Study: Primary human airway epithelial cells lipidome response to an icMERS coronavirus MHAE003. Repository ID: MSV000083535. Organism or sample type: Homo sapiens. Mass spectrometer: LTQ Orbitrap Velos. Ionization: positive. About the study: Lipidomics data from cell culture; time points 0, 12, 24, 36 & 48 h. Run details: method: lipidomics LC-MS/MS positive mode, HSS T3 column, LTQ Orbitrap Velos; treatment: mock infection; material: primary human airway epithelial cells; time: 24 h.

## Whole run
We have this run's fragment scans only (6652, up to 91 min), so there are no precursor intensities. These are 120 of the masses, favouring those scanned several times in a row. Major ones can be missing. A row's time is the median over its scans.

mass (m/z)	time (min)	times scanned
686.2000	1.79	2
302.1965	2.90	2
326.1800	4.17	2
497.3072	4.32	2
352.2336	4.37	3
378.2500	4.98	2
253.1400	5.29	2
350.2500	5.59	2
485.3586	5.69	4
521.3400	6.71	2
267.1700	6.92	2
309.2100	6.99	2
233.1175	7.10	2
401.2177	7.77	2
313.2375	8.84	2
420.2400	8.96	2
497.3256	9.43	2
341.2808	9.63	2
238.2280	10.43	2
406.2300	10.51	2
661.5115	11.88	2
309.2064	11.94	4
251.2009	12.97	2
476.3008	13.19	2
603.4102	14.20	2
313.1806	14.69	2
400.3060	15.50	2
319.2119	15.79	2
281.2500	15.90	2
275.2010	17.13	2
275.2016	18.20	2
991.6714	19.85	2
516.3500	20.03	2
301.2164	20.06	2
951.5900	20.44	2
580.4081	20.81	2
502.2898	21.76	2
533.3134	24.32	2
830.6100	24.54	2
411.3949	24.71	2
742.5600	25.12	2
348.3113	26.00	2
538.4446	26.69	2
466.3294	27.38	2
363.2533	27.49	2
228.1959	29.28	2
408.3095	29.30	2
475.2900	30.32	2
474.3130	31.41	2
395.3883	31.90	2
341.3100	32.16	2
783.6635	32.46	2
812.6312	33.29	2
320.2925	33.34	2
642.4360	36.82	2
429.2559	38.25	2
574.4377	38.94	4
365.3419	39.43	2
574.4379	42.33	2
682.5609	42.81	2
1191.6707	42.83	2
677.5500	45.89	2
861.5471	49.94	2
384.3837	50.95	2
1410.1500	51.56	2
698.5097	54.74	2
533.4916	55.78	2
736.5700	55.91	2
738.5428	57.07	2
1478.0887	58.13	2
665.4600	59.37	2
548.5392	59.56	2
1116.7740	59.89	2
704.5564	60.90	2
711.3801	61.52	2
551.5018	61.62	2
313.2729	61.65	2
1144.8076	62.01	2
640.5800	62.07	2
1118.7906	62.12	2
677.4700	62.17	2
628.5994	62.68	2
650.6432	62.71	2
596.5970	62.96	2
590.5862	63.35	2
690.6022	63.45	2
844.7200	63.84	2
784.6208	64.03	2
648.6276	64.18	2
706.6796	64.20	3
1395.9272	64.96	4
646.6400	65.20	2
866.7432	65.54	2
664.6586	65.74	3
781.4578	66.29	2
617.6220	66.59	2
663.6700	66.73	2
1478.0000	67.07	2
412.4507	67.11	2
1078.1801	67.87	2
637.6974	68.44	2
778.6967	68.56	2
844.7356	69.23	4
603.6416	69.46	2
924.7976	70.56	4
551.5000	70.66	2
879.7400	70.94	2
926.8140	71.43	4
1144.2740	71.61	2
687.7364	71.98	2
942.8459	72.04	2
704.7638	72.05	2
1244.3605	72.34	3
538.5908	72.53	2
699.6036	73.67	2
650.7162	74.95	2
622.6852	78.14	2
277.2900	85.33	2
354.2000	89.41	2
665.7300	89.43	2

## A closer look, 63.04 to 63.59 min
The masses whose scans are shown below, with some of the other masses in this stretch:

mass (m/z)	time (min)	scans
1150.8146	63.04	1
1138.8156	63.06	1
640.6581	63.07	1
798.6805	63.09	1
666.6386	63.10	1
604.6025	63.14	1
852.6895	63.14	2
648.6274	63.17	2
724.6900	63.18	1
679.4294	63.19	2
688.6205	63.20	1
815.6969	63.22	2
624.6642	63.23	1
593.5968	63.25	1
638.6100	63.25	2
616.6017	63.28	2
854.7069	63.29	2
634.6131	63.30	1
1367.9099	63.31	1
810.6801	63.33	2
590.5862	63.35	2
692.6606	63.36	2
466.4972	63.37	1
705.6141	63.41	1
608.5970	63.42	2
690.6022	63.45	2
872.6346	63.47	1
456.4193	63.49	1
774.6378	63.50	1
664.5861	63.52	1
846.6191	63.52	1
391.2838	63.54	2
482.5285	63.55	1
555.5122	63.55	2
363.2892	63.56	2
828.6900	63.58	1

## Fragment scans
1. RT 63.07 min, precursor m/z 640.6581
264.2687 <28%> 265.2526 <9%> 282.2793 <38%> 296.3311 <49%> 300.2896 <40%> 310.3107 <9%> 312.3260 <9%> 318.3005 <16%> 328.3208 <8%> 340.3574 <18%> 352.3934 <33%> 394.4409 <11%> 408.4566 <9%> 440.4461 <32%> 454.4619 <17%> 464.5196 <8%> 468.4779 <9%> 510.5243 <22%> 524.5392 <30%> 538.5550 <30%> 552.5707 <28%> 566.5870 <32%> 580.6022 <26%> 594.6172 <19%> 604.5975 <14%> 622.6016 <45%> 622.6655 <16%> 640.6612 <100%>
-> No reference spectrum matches. No confident formula. Mass differences fit C2H6O to 594.6172.

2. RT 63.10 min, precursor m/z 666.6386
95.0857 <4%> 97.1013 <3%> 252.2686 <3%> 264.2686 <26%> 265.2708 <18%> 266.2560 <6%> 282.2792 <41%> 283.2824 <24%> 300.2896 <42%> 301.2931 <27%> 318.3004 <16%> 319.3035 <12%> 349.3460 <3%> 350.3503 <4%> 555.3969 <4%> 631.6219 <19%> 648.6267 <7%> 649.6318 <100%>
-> [M+H]+ of Cer 42:1;O3, C42H83NO4.
Peaks:
- 648.6267 C42H82NO3+ (H2O lost)
- 318.3004 C18H40NO3+
- 300.2896 C18H38NO2+
- 282.2792 C18H36NO+
- 264.2686 C18H34N+

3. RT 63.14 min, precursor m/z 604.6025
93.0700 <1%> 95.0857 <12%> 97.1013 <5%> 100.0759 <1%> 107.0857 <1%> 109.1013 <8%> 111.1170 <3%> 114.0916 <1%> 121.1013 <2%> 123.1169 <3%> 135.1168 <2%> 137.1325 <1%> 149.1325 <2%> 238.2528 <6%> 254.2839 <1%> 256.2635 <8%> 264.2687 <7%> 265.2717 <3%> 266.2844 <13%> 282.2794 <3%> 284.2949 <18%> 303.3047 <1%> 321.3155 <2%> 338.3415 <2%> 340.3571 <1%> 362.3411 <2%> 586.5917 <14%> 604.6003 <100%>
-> ceramide; Cer 18:1;O2/22:0; C40H79NO3; [M+H-H2O]+. Double-bond positions are not determined.
Peaks:
- 604.6003 precursor
- 586.5917 C40H76NO+ (H2O lost)
- 362.3411 C24H44NO+
- 340.3571 C22H46NO+
- 338.3415 C22H44NO+
- 321.3155 C22H41O+
- 303.3047 C22H39+
- 284.2949 C18H38NO+
- 282.2794 C18H36NO+
- 266.2844 C18H36N+
- 264.2687 C18H34N+
- 256.2635 C16H34NO+
- 254.2839 C17H36N+
- 238.2528 C16H32N+
- 149.1325 C11H17+
- 137.1325 C10H17+
- 135.1168 C10H15+
- 123.1169 C9H15+
- 121.1013 C9H13+
- 114.0916 C6H12NO+
- 111.1170 C8H15+
- 109.1013 C8H13+
- 107.0857 C8H11+
- 100.0759 C5H10NO+
- 97.1013 C7H13+
- 95.0857 C7H11+
- 93.0700 C7H9+

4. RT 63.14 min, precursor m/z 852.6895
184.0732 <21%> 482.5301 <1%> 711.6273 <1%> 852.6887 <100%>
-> Likely the lipid PC O-42:4 (C50H94NO7P, [M+H]+).
Peaks:
- 852.6887 precursor
- 711.6273 C47H83O4+
- 482.5301 C32H68NO+
- 184.0732 C5H15NO4P+

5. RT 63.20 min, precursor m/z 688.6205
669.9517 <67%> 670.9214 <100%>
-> Reads as inorganic or metal-containing ion. A better scan would help confirm this.

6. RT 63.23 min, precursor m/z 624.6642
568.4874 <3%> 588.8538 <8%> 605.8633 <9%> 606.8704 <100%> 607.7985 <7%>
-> Ion formula probably C41H86NO2+.

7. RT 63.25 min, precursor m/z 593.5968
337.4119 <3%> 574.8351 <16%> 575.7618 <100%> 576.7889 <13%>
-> Composition C38H77N2O2+; not identified further. A better scan would help confirm this. Some main peaks are unassigned, so the spectrum may be mixed.

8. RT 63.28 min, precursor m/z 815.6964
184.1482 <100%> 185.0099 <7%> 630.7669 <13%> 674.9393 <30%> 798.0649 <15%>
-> Ion formula probably C47H96N2O6P+. A better scan would help confirm this. Some main peaks are unassigned, so the spectrum may be mixed.

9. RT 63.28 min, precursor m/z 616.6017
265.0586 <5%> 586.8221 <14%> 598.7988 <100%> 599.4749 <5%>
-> Composition C41H78NO2+; not identified further. A better scan would help confirm this. Some main peaks are unassigned, so the spectrum may be mixed.

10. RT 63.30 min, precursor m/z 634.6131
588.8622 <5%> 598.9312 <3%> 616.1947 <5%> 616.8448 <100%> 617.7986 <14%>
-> Composition C41H80NO3+; not identified further. A better scan would help confirm this.

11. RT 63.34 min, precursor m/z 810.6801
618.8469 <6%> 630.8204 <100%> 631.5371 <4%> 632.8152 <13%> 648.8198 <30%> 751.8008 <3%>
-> Ion formula probably C48H92NO8+. Some main peaks are unassigned, so the spectrum may be mixed.

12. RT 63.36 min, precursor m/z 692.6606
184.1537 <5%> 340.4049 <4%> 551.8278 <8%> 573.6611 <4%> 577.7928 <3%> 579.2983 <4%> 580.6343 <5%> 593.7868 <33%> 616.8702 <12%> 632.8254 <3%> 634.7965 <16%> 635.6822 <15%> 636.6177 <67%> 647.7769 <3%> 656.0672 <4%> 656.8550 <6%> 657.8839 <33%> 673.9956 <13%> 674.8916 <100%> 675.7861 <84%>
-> Reads as inorganic or metal-containing ion. A better scan would help confirm this.

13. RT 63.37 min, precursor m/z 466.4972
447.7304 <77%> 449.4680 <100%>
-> Ion formula probably C31H64NO+. A better scan would help confirm this.

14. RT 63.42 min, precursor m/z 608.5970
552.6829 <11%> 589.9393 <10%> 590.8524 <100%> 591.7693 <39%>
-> Composition C39H78NO3+; not identified further. A better scan would help confirm this.

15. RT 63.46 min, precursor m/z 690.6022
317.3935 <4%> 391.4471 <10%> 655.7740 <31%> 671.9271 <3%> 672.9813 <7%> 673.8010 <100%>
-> Composition C43H80NO5+; not identified further. A better scan would help confirm this. Some main peaks are unassigned, so the spectrum may be mixed.

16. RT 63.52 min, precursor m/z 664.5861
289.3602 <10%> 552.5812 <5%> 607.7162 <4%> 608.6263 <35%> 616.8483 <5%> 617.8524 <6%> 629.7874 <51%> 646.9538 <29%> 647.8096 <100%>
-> Reads as inorganic or metal-containing ion.

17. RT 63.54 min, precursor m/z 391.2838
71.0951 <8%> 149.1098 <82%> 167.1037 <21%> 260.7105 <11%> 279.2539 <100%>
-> Ion formula probably C24H39O4+. A better scan would help confirm this.

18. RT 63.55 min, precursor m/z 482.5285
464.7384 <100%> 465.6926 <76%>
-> Ion formula probably C32H68NO+.

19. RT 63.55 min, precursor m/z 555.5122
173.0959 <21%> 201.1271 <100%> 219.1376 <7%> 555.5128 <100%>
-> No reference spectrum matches. Tentative formulas, best first: C38H67O2+ 0.87. Assuming C38H67O2+: assigned ions: 219.1376 C14H19O2+, 201.1271 C14H17O+, 173.0959 C12H13O+.

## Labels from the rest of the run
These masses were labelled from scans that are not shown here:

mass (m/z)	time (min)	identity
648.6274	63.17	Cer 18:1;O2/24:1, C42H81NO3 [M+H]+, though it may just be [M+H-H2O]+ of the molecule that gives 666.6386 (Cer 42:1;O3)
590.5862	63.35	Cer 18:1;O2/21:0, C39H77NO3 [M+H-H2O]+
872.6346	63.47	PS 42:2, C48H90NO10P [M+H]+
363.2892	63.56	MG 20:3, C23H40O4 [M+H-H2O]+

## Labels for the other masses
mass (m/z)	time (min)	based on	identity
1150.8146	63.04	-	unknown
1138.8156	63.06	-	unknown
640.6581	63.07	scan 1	unknown
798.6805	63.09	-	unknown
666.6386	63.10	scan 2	Cer 42:1;O3, C42H83NO4 [M+H]+
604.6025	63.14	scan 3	Cer 18:1;O2/22:0, C40H79NO3 [M+H-H2O]+
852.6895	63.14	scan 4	likely PC O-42:4, C50H94NO7P [M+H]+
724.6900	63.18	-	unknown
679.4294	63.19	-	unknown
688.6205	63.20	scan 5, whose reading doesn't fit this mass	unknown
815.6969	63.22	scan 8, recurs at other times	tentatively C47H96N2O6P+ (the spectrum may be mixed) (perhaps background, or a peak's tail)
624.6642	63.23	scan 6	tentatively C41H86NO2+
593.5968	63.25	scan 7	probably C38H77N2O2+ (the spectrum may be mixed)
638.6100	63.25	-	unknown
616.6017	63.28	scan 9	probably C41H78NO2+ (the spectrum may be mixed)
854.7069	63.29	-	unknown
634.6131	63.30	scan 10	probably C41H80NO3+
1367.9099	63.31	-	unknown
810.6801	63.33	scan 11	tentatively C48H92NO8+ (the spectrum may be mixed)
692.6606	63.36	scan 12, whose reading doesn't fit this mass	unknown
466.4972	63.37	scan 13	tentatively C31H64NO+
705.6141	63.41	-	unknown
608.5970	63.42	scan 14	probably C39H78NO3+
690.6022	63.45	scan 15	probably C43H80NO5+ (the spectrum may be mixed)
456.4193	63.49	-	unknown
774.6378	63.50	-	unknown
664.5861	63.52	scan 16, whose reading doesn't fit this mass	unknown
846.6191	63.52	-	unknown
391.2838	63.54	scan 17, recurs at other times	tentatively C24H39O4+ (perhaps background, or a peak's tail)
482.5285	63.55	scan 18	tentatively C32H68NO+
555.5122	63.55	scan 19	unknown
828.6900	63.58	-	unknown